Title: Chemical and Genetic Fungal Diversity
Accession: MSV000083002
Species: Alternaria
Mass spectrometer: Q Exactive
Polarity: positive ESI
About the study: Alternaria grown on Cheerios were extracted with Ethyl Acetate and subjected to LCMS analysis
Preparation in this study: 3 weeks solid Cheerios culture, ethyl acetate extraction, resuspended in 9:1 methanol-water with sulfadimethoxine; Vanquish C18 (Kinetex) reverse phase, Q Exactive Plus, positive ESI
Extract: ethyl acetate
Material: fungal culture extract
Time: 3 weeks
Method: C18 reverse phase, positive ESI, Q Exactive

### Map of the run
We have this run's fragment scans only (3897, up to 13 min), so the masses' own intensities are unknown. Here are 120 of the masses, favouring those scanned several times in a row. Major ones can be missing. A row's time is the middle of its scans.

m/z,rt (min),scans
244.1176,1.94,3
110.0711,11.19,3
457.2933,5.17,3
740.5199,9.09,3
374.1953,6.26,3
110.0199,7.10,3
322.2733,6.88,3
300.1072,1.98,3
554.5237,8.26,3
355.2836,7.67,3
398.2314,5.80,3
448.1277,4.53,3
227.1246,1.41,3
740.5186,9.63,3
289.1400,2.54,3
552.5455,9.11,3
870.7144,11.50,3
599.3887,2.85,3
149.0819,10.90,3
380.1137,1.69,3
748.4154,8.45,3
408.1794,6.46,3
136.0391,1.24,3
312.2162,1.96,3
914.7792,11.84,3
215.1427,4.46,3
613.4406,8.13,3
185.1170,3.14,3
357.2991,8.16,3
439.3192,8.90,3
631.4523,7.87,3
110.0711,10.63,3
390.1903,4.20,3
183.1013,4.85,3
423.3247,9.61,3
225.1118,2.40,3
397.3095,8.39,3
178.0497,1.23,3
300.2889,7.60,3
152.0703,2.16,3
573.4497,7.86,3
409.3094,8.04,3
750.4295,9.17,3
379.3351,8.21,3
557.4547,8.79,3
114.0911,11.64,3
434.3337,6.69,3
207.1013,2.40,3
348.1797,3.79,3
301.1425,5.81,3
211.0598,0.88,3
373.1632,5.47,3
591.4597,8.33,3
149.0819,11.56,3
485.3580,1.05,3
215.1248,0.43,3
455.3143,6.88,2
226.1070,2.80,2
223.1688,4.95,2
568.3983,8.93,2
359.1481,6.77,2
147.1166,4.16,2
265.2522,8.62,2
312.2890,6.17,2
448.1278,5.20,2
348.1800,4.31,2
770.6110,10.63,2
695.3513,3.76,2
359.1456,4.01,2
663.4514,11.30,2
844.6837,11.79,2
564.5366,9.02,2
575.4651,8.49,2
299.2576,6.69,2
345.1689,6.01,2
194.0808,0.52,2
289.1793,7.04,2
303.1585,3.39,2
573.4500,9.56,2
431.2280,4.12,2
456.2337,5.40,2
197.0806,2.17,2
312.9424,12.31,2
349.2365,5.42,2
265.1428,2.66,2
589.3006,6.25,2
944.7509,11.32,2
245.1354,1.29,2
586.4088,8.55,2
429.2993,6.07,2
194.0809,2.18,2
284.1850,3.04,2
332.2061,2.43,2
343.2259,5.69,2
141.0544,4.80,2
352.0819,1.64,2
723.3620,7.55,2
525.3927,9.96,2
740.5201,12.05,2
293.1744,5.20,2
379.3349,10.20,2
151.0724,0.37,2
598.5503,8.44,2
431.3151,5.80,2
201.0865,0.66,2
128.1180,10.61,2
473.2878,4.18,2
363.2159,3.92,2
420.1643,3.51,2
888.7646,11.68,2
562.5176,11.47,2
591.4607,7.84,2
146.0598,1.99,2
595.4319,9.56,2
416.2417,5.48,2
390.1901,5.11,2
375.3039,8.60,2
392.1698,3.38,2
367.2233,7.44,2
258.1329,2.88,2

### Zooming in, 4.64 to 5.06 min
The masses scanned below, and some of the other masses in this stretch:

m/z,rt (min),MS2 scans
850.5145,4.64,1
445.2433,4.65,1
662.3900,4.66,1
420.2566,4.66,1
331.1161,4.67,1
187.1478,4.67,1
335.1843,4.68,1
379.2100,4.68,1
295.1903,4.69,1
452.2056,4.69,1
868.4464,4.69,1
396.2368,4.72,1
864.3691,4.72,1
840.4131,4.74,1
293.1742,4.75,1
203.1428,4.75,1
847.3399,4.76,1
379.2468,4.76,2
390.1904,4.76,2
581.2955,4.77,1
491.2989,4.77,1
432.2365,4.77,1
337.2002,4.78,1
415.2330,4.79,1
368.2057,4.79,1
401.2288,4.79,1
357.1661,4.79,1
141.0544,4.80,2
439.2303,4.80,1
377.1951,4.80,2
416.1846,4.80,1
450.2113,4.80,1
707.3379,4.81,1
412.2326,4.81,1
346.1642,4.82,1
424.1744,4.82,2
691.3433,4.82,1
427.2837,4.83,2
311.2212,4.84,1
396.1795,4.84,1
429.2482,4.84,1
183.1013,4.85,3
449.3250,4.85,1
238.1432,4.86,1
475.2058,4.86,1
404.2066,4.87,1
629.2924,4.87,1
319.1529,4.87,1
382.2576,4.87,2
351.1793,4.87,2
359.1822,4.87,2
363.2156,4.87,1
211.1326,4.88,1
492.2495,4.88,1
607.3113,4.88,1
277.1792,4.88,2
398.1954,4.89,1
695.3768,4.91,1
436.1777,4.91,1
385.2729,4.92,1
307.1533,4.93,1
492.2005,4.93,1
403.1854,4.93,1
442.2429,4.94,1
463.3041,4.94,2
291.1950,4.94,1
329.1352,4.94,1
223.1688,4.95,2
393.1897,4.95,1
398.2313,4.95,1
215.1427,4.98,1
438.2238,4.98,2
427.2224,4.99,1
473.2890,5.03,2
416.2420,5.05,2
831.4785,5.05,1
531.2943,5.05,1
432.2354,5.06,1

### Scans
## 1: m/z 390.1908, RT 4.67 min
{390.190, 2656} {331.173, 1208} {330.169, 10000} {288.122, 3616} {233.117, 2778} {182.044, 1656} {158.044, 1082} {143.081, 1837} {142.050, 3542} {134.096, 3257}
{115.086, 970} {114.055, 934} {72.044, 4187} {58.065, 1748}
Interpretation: C21H28NO6+; most likely C21H27NO6 as [M+H]+. No structure assigned. (p = 0.90).
Peak formulas, by exact mass: 58.065 C3H8N+; 72.044 C3H6NO+; 114.055 C5H8NO2+; 134.096 C9H12N+; 142.050 C6H8NO3+; 158.044 C6H8NO4+; 182.044 C8H8NO4+; 233.117 C14H17O3+; 288.122 C16H18NO4+; 330.169 C19H24NO4+; 390.190 C21H28NO6+ (precursor)

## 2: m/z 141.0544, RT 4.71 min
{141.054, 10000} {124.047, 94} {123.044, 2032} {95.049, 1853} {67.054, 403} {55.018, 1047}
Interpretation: The ion is C7H9O3+. (p = 1.00).
Peak formulas, by exact mass: 55.018 C3H3O+; 67.054 C5H7+; 95.049 C6H7O+; 123.044 C7H7O2+; 141.054 C7H9O3+ (precursor)

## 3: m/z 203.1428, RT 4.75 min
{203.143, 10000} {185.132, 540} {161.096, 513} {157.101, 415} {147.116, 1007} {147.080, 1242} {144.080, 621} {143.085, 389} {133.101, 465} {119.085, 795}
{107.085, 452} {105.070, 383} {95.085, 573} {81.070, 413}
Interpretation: The ion is C14H19O+. (p = 1.00).
Peak formulas, by exact mass: 81.070 C6H9+; 95.085 C7H11+; 105.070 C8H9+; 107.085 C8H11+; 119.085 C9H11+; 143.085 C11H11+; 147.080 C10H11O+; 157.101 C12H13+; 161.096 C11H13O+; 185.132 C14H17+; 203.143 C14H19O+ (precursor)

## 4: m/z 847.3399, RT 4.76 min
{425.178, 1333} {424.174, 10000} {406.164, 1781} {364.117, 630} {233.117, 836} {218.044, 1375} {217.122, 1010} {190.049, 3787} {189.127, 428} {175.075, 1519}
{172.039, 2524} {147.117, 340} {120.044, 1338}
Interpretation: Ion formula probably C48H51N2O12+. This ion alone may not settle the call. (p = 0.62).
Peak formulas, by exact mass: 120.044 C7H6NO+; 172.039 C10H6NO2+; 175.075 C11H11O2+; 189.127 C13H17O+; 190.049 C10H8NO3+; 217.122 C14H17O2+; 218.044 C11H8NO4+; 233.117 C14H17O3+; 364.117 C21H18NO5+; 406.164 C24H24NO5+; 424.174 C24H26NO6+

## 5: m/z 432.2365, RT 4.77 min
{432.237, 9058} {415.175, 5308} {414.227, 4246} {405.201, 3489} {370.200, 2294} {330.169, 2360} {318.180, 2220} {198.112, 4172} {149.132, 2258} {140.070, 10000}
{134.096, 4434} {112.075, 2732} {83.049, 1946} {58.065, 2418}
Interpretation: Ion formula probably C24H34NO6+. (p = 0.84).
Peak formulas, by exact mass: 58.065 C3H8N+; 83.049 C5H7O+; 112.075 C6H10NO+; 134.096 C9H12N+; 140.070 C7H10NO2+; 149.132 C11H17+; 198.112 C10H16NO3+; 330.169 C19H24NO4+; 370.200 C22H28NO4+; 414.227 C24H32NO5+; 432.237 C24H34NO6+ (precursor)

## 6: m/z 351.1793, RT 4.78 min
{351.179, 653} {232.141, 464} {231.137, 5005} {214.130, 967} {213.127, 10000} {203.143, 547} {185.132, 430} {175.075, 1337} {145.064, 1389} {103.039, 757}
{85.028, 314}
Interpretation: C19H27O6+; most likely C19H26O6 as [M+H]+. No structure assigned. (p = 0.97).
Peak formulas, by exact mass: 103.039 C4H7O3+; 145.064 C10H9O+; 175.075 C11H11O2+; 185.132 C14H17+; 203.143 C14H19O+; 213.127 C15H17O+; 231.137 C15H19O2+; 351.179 C19H27O6+ (precursor)

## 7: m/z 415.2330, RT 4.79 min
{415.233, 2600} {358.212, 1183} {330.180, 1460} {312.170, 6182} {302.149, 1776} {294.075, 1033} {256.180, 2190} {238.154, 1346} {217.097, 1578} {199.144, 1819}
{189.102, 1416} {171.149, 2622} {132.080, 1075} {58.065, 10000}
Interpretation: Tentoxin, C22H30N4O4, [M+H]+, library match (level 2). SMILES CC(C)CC1NC(=O)C(C)N(C)C(=O)CNC(=O)C(=Cc2ccccc2)N(C)C1=O Regioisomers cannot be ruled out by MS2. Compound class: Organic acids and derivatives / Carboxylic acids and derivatives.
Peak formulas, by exact mass: 58.065 C3H8N+; 132.080 C9H10N+; 171.149 C9H19N2O+; 189.102 C11H13N2O+; 199.144 C10H19N2O2+; 217.097 C12H13N2O2+; 238.154 C12H20N3O2+; 256.180 C16H22N3+; 302.149 C16H20N3O3+; 312.170 C18H22N3O2+; 330.180 C18H24N3O3+; 358.212 C20H28N3O3+; 415.233 C22H31N4O4+ (precursor)

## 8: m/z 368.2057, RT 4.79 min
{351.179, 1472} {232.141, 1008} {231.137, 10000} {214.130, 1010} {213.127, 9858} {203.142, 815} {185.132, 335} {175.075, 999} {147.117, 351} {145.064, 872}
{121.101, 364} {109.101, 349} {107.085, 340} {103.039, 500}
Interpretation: C19H30NO6+; most likely C19H26O6 as [M+NH4]+. No structure assigned.

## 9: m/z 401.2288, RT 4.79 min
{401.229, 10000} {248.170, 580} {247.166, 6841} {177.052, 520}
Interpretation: C22H34NaO5+; most likely C22H34O5 as [M+Na]+. No structure assigned. (p = 1.00). Class: Prenol lipids.
Structure candidates for C22H34O5 [M+Na]+, most likely first: Tricycloalternarene 7b, COC1CCC2=C(CC3C(C(C)CCC(O)C(C)(C)O)=CCC3(C)O2)C1=O, p=9%; Tricycloalternarene 7a, COC1CCC(=O)C2=C1OC1(C)CC=C(C(C)CCC(O)C(C)(C)O)C1C2, p=7%; none of these, p=84%
Peak formulas, by exact mass: 177.052 C8H10NaO3+; 247.166 C14H24NaO2+; 401.229 C22H34NaO5+ (precursor)

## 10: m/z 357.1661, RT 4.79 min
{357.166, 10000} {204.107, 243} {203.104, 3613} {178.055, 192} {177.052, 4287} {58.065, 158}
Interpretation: C19H26NaO5+; most likely C19H26O5 as [M+Na]+. No structure assigned. (p = 0.92).
Peak formulas, by exact mass: 177.052 C8H10NaO3+; 203.104 C11H16NaO2+; 357.166 C19H26NaO5+ (precursor)

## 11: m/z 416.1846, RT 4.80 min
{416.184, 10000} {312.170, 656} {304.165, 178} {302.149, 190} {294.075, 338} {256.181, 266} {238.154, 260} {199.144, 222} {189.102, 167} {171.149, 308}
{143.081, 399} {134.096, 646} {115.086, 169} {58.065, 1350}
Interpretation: By mass alone: 171.149 C9H19N2O+, 143.081 C6H11N2O2+, 134.096 C9H12N+, 115.086 C5H11N2O+, 58.065 C3H8N+. Formula candidates: C18H30N3O6S+ 0.08. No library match.

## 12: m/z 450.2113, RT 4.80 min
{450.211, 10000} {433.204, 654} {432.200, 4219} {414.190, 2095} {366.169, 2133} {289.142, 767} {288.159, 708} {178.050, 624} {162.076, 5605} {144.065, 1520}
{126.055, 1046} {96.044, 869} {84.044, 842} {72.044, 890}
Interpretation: The ion is C23H32NO8+. (p = 0.97).
Peak formulas, by exact mass: 72.044 C3H6NO+; 84.044 C4H6NO+; 96.044 C5H6NO+; 126.055 C6H8NO2+; 144.065 C6H10NO3+; 162.076 C6H12NO4+; 178.050 C9H8NO3+; 288.159 C17H22NO3+; 289.142 C17H21O4+; 366.169 C22H24NO4+; 414.190 C23H28NO6+; 432.200 C23H30NO7+; 450.211 C23H32NO8+ (precursor)

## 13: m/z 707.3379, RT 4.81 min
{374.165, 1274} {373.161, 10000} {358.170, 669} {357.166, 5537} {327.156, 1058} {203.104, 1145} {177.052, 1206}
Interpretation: Ion formula probably C38H52NaO11+. (p = 0.74). Class: Naphthopyrans.
Peak formulas, by exact mass: 177.052 C8H10NaO3+; 203.104 C11H16NaO2+; 327.156 C18H24NaO4+; 357.166 C19H26NaO5+; 373.161 C19H26NaO6+

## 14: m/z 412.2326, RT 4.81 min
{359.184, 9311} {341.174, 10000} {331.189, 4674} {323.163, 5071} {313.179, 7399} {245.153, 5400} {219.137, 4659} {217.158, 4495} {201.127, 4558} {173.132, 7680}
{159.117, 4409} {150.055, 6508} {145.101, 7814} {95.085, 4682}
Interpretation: The ion is C21H34NO7+. (p = 1.00).
Peak formulas, by exact mass: 95.085 C7H11+; 145.101 C11H13+; 150.055 C8H8NO2+; 159.117 C12H15+; 173.132 C13H17+; 201.127 C14H17O+; 217.158 C15H21O+; 219.137 C14H19O2+; 245.153 C16H21O2+; 313.179 C20H25O3+; 323.163 C21H23O3+; 331.189 C20H27O4+; 341.174 C21H25O4+; 359.184 C21H27O5+

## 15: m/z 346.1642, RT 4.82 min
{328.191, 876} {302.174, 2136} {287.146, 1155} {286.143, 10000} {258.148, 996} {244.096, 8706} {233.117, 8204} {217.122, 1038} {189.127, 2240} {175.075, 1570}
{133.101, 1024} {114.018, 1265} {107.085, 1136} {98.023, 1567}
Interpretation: C19H24NO5+; most likely C19H23NO5 as [M+H]+. No structure assigned. (p = 0.81).
Peak formulas, by exact mass: 98.023 C4H4NO2+; 107.085 C8H11+; 114.018 C4H4NO3+; 175.075 C11H11O2+; 189.127 C13H17O+; 217.122 C14H17O2+; 233.117 C14H17O3+; 244.096 C14H14NO3+; 258.148 C16H20NO2+; 286.143 C17H20NO3+; 302.174 C18H24NO3+

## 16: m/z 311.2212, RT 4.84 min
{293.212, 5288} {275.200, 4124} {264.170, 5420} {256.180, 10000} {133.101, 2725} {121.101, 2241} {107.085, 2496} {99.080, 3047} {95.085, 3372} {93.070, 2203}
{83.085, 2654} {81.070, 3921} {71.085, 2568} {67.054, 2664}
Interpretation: The ion is C18H31O4+. (p = 1.00).
Structure candidates for C18H30O4 [M+H]+, most likely first: 12-[(Z)-1-hydroxyhex-3-enoxy]dodeca-9,11-dienoic acid, CCC=CCC(O)OC=CC=CCCCCCCCC(=O)O, p=5%; none of these, p=95%
Peak formulas, by exact mass: 67.054 C5H7+; 71.085 C5H11+; 81.070 C6H9+; 83.085 C6H11+; 93.070 C7H9+; 95.085 C7H11+; 99.080 C6H11O+; 107.085 C8H11+; 275.200 C18H27O2+; 293.212 C18H29O3+

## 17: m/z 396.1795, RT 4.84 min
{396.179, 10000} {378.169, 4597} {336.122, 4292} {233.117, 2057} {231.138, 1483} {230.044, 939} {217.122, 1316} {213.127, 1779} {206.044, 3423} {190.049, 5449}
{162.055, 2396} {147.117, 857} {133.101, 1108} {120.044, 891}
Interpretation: C23H26NO5+; most likely C23H25NO5 as [M+H]+. No structure assigned. (p = 0.78).
Peak formulas, by exact mass: 120.044 C7H6NO+; 162.055 C9H8NO2+; 190.049 C10H8NO3+; 206.044 C10H8NO4+; 213.127 C15H17O+; 217.122 C14H17O2+; 230.044 C12H8NO4+; 231.138 C15H19O2+; 233.117 C14H17O3+; 336.122 C20H18NO4+; 378.169 C23H24NO4+; 396.179 C23H26NO5+ (precursor)

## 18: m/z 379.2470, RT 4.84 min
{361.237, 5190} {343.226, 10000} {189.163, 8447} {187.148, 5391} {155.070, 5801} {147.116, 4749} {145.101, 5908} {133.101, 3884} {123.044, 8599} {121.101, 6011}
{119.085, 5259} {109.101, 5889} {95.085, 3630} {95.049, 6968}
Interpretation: Comes out with scan 9, and the two masses fit one molecule, C22H34O5, as [M+Na]+ there and [M+H]+ here. That would make the ion C22H35O5+.
Peak formulas, by exact mass: 95.049 C6H7O+; 95.085 C7H11+; 109.101 C8H13+; 119.085 C9H11+; 123.044 C7H7O2+; 145.101 C11H13+; 155.070 C8H11O3+; 187.148 C14H19+; 189.163 C14H21+; 343.226 C22H31O3+; 361.237 C22H33O4+

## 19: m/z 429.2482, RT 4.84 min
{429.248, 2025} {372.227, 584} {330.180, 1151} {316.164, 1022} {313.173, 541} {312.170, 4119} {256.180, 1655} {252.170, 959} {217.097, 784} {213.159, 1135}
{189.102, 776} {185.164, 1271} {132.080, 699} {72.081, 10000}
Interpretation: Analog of Tentoxin (CC(C)CC1NC(=O)C(C)N(C)C(=O)CNC(=O)C(=Cc2ccccc2)N(C)C1=O); mass difference +14.0157, +CH2. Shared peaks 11, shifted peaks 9. Formula C23H32N4O4, [M+H]+. The formula is firmer than the structure.
Peak formulas, by exact mass: 72.081 C4H10N+; 132.080 C9H10N+; 185.164 C10H21N2O+; 189.102 C11H13N2O+; 213.159 C11H21N2O2+; 217.097 C12H13N2O2+; 252.170 C13H22N3O2+; 256.180 C16H22N3+; 312.170 C18H22N3O2+; 316.164 C17H22N3O3+; 330.180 C18H24N3O3+; 372.227 C21H30N3O3+; 429.248 C23H33N4O4+ (precursor)

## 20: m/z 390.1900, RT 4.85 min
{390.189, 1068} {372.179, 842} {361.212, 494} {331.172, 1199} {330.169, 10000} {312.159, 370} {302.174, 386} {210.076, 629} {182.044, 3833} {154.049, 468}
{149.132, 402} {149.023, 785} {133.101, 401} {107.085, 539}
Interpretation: C21H28NO6+; most likely C21H27NO6 as [M+H]+. No structure assigned. (p = 0.90).
Peak formulas, by exact mass: 107.085 C8H11+; 149.023 C8H5O3+; 149.132 C11H17+; 154.049 C7H8NO3+; 182.044 C8H8NO4+; 210.076 C10H12NO4+; 330.169 C19H24NO4+; 372.179 C21H26NO5+; 390.189 C21H28NO6+ (precursor)

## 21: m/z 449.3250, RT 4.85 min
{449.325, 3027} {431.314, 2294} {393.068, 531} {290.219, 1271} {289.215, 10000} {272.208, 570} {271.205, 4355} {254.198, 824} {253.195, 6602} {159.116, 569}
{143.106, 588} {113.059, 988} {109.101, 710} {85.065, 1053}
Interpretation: The ion is C27H45O5+. (p = 1.00). Class: Steroids and steroid derivatives.
Peak formulas, by exact mass: 85.065 C5H9O+; 109.101 C8H13+; 113.059 C6H9O2+; 143.106 C8H15O2+; 159.116 C12H15+; 271.205 C19H27O+; 289.215 C19H29O2+; 431.314 C27H43O4+; 449.325 C27H45O5+ (precursor)

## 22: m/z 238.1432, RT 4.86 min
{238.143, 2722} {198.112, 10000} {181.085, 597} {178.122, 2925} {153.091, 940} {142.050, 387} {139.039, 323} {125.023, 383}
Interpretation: The ion is C13H20NO3+. (p = 1.00).
Peak formulas, by exact mass: 153.091 C9H13O2+; 178.122 C11H16NO+; 181.085 C10H13O3+; 198.112 C10H16NO3+; 238.143 C13H20NO3+ (precursor)

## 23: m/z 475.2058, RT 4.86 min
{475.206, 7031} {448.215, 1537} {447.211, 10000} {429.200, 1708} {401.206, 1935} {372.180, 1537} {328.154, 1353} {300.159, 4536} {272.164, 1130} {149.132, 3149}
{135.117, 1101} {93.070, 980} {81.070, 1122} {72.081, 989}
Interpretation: C24H31N2O8+; most likely C24H30N2O8 as [M+H]+. No structure assigned. (p = 0.83).
Peak formulas, by exact mass: 72.081 C4H10N+; 81.070 C6H9+; 93.070 C7H9+; 135.117 C10H15+; 149.132 C11H17+; 272.164 C17H22NO2+; 300.159 C18H22NO3+; 328.154 C19H22NO4+; 372.180 C21H26NO5+; 401.206 C22H29N2O5+; 447.211 C23H31N2O7+; 475.206 C24H31N2O8+ (precursor)

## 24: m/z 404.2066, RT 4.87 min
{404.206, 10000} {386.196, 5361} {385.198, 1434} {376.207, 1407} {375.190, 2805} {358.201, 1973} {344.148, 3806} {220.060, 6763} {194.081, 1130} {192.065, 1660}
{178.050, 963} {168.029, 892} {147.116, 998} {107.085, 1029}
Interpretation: C22H30NO6+; most likely C22H29NO6 as [M+H]+. No structure assigned. (p = 0.92).
Peak formulas, by exact mass: 107.085 C8H11+; 168.029 C7H6NO4+; 178.050 C9H8NO3+; 192.065 C10H10NO3+; 194.081 C10H12NO3+; 220.060 C11H10NO4+; 344.148 C19H22NO5+; 358.201 C21H28NO4+; 386.196 C22H28NO5+; 404.206 C22H30NO6+ (precursor)

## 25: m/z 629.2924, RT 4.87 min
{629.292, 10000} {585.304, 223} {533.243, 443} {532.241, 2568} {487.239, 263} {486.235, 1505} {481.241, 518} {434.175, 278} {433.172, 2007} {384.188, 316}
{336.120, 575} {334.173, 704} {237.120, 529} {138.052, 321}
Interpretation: C33H42N4NaO7+; most likely C33H42N4O7 as [M+Na]+. No structure assigned. (p = 0.99). Class: Carboxylic acids and derivatives.
Peak formulas, by exact mass: 138.052 C5H9NNaO2+; 237.120 C10H18N2NaO3+; 334.173 C15H25N3NaO4+; 336.120 C18H19NNaO4+; 384.188 C19H27N3NaO4+; 481.241 C24H34N4NaO5+; 486.235 C27H33N3NaO4+; 532.241 C28H35N3NaO6+; 585.304 C32H42N4NaO5+; 629.292 C33H42N4NaO7+ (precursor)

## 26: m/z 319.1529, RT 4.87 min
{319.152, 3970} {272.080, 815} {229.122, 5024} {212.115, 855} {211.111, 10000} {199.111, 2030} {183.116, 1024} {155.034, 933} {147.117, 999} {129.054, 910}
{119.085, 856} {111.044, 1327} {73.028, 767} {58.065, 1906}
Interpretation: Ion formula probably C18H23O5+. (p = 0.83).
Peak formulas, by exact mass: 73.028 C3H5O2+; 111.044 C6H7O2+; 119.085 C9H11+; 129.054 C6H9O3+; 155.034 C7H7O4+; 183.116 C14H15+; 199.111 C14H15O+; 211.111 C15H15O+; 229.122 C15H17O2+; 319.152 C18H23O5+ (precursor)

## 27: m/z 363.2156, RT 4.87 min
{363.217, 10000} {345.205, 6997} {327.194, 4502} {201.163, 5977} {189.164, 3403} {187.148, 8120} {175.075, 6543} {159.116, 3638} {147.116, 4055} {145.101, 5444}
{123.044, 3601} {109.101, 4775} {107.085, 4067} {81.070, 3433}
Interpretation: C21H31O5+; most likely C21H30O5 as [M+H]+. No structure assigned. (p = 0.89).
Peak formulas, by exact mass: 81.070 C6H9+; 107.085 C8H11+; 109.101 C8H13+; 123.044 C7H7O2+; 145.101 C11H13+; 159.116 C12H15+; 175.075 C11H11O2+; 187.148 C14H19+; 189.164 C14H21+; 201.163 C15H21+; 327.194 C21H27O3+; 345.205 C21H29O4+; 363.217 C21H31O5+ (precursor)

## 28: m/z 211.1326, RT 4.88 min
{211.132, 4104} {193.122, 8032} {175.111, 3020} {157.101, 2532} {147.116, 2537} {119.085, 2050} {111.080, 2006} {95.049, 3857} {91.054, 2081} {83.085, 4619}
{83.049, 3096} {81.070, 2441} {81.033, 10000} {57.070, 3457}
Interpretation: The ion is C12H19O3+. (p = 1.00).
Peak formulas, by exact mass: 57.070 C4H9+; 81.033 C5H5O+; 81.070 C6H9+; 83.049 C5H7O+; 83.085 C6H11+; 91.054 C7H7+; 95.049 C6H7O+; 111.080 C7H11O+; 119.085 C9H11+; 157.101 C12H13+; 175.111 C12H15O+; 193.122 C12H17O2+; 211.132 C12H19O3+ (precursor)

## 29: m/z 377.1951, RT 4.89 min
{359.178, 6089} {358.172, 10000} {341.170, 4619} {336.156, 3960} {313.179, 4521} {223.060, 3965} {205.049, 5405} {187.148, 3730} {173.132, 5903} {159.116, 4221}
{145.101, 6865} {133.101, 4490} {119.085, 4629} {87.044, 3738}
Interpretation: Ion formula probably C21H29O6+. (p = 0.67).
Peak formulas, by exact mass: 87.044 C4H7O2+; 119.085 C9H11+; 145.101 C11H13+; 159.116 C12H15+; 173.132 C13H17+; 187.148 C14H19+; 205.049 C11H9O4+; 223.060 C11H11O5+; 313.179 C20H25O3+; 336.156 C18H24O6+•

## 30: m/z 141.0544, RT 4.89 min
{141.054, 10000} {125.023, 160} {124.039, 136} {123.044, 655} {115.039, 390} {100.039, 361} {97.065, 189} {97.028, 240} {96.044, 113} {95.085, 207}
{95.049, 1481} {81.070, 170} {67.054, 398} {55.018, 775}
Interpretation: The ion is C7H9O3+. (p = 1.00).
Peak formulas, by exact mass: 55.018 C3H3O+; 67.054 C5H7+; 95.049 C6H7O+; 97.028 C5H5O2+; 97.065 C6H9O+; 115.039 C5H7O3+; 123.044 C7H7O2+; 125.023 C6H5O3+; 141.054 C7H9O3+ (precursor)

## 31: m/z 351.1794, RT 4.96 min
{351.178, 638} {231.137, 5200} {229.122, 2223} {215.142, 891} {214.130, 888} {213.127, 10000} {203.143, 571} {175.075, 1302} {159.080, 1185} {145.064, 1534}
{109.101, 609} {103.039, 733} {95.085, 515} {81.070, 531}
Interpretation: C19H27O6+; most likely C19H26O6 as [M+H]+. No structure assigned. (p = 0.95).
Peak formulas, by exact mass: 81.070 C6H9+; 95.085 C7H11+; 103.039 C4H7O3+; 109.101 C8H13+; 145.064 C10H9O+; 159.080 C11H11O+; 175.075 C11H11O2+; 203.143 C14H19O+; 213.127 C15H17O+; 215.142 C15H19O+; 229.122 C15H17O2+; 231.137 C15H19O2+; 351.178 C19H27O6+ (precursor)

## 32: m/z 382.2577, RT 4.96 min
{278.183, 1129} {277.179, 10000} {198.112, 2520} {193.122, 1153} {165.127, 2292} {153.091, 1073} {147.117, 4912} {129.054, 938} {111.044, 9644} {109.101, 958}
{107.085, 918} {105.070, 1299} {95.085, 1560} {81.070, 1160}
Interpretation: Ion formula probably C21H36NO5+. (p = 0.82).
Peak formulas, by exact mass: 81.070 C6H9+; 95.085 C7H11+; 105.070 C8H9+; 107.085 C8H11+; 109.101 C8H13+; 111.044 C6H7O2+; 129.054 C6H9O3+; 153.091 C9H13O2+; 165.127 C11H17O+; 193.122 C12H17O2+; 198.112 C10H16NO3+; 277.179 C17H25O3+

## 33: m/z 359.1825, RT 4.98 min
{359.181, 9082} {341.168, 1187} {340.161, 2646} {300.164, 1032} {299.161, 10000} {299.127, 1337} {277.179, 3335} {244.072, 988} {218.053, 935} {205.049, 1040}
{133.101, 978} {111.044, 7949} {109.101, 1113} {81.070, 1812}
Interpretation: C19H28NaO5+; most likely C19H28O5 as [M+Na]+. No structure assigned. A better scan would help confirm this. (p = 0.85).
Structure candidates for C19H28O5 [M+Na]+, most likely first: C=C(C)C1CCC(C)C(=O)C1C(CCC=CC(=O)OC)OC(C)=O, p=15%; none of these, p=85%
Peak formulas, by exact mass: 81.070 C6H9+; 109.101 C8H13+; 111.044 C6H7O2+; 205.049 C11H9O4+; 277.179 C17H25O3+; 299.161 C17H24NaO3+; 359.181 C19H28NaO5+ (precursor)

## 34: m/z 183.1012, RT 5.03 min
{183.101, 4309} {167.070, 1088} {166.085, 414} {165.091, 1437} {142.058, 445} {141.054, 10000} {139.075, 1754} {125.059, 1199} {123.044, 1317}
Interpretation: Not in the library, but it fragments like 2-Methyl-5-(prop-1-en-2-yl)cyclohex-3-enone (C=C(C)C1C=CC(C)C(=O)C1) offset by +31.9898 = +O2. (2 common, 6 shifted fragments) Formula C10H14O3, [M+H]+. The formula is firmer than the structure.
Peak formulas, by exact mass: 123.044 C7H7O2+; 125.059 C7H9O2+; 139.075 C8H11O2+; 141.054 C7H9O3+; 165.091 C10H13O2+; 183.101 C10H15O3+ (precursor)

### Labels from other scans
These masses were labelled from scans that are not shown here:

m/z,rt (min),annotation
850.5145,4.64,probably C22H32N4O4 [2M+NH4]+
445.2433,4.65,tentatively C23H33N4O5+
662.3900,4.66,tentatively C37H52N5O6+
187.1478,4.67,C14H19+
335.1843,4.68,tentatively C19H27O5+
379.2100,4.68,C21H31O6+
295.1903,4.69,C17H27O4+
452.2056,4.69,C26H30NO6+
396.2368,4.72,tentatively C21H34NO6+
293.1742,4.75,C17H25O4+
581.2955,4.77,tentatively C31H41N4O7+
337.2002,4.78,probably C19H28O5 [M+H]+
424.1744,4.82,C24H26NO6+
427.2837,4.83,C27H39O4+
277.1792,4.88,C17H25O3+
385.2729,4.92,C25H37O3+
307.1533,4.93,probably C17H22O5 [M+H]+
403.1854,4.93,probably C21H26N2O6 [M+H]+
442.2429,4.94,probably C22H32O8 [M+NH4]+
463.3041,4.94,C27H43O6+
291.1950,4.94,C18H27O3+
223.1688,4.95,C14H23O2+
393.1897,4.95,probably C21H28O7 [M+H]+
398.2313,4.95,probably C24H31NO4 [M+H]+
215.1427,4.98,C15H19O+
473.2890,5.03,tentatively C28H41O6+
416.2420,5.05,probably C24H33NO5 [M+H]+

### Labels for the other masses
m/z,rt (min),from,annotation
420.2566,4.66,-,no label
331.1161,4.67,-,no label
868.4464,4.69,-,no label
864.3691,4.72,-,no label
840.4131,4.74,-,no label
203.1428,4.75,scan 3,C14H19O+
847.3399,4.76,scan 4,tentatively C48H51N2O12+
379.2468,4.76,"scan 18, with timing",probably [M+H]+ of the molecule that gives 401.2288 (C22H34O5)
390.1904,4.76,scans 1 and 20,probably C21H27NO6 [M+H]+
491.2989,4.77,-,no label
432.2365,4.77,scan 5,tentatively C24H34NO6+
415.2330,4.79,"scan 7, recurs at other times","putatively Tentoxin or an isomer, C22H30N4O4 [M+H]+ (perhaps background, or a peak's tail)"
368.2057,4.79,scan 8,probably C19H26O6 [M+NH4]+
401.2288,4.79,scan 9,probably C22H34O5 [M+Na]+
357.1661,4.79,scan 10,probably C19H26O5 [M+Na]+
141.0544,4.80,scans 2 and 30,C7H9O3+
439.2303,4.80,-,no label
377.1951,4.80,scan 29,tentatively C21H29O6+
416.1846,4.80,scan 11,no label
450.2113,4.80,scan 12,C23H32NO8+
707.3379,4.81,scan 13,tentatively C38H52NaO11+
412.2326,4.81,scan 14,C21H34NO7+
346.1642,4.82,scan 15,probably C19H23NO5 [M+H]+
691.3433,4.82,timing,probably [2M+Na]+ of the molecule that gives 357.1661 (C19H26O5)
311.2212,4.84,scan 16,C18H31O4+
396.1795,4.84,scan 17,probably C23H25NO5 [M+H]+
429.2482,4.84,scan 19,probably C23H32N4O4 [M+H]+
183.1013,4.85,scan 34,probably C10H14O3 [M+H]+
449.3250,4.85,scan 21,C27H45O5+
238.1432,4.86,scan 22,C13H20NO3+
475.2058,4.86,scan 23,probably C24H30N2O8 [M+H]+
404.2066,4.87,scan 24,probably C22H29NO6 [M+H]+
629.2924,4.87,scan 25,probably C33H42N4O7 [M+Na]+
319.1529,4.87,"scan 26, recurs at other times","tentatively C18H23O5+ (perhaps background, or a peak's tail)"
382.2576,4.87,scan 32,tentatively C21H36NO5+
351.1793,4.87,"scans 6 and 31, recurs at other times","probably C19H26O6 [M+H]+ (perhaps background, or a peak's tail)"
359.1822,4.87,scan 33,probably C19H28O5 [M+Na]+
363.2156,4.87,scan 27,probably C21H30O5 [M+H]+
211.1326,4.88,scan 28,C12H19O3+
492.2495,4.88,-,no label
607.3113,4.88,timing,probably [M+H]+ of the molecule that gives 629.2924 (C33H42N4O7)
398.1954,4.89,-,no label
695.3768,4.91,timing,probably [2M+Na]+ of the molecule that gives 359.1822 (C19H28O5)
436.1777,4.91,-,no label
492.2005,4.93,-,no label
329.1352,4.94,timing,probably [M+Na]+ of the molecule that gives 307.1533 (C17H22O5)
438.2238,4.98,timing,probably [M+Na]+ of the molecule that gives 416.2420 (C24H33NO5)
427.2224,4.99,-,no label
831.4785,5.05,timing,probably [2M+H]+ of the molecule that gives 416.2420 (C24H33NO5)
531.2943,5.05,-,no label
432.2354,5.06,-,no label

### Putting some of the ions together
- At 4.79 min, 2 masses probably come from one molecule, C22H34O5: 401.2288 [M+Na]+ and 379.2468 [M+H]+.
- At 4.79 min, 2 masses probably come from one molecule, C19H26O5: 357.1661 [M+Na]+ and 691.3433 [2M+Na]+.
- At 4.87 min, 2 masses probably come from one molecule, C33H42N4O7: 629.2924 [M+Na]+ and 607.3113 [M+H]+.
- At 4.87 min, 2 masses probably come from one molecule, C19H28O5: 359.1822 [M+Na]+ and 695.3768 [2M+Na]+.
- At 4.93 min, 2 masses probably come from one molecule, C17H22O5: 307.1533 [M+H]+ and 329.1352 [M+Na]+.
- At 5.05 min, 3 masses probably come from one molecule, C24H33NO5: 416.2420 [M+H]+, 438.2238 [M+Na]+ and 831.4785 [2M+H]+.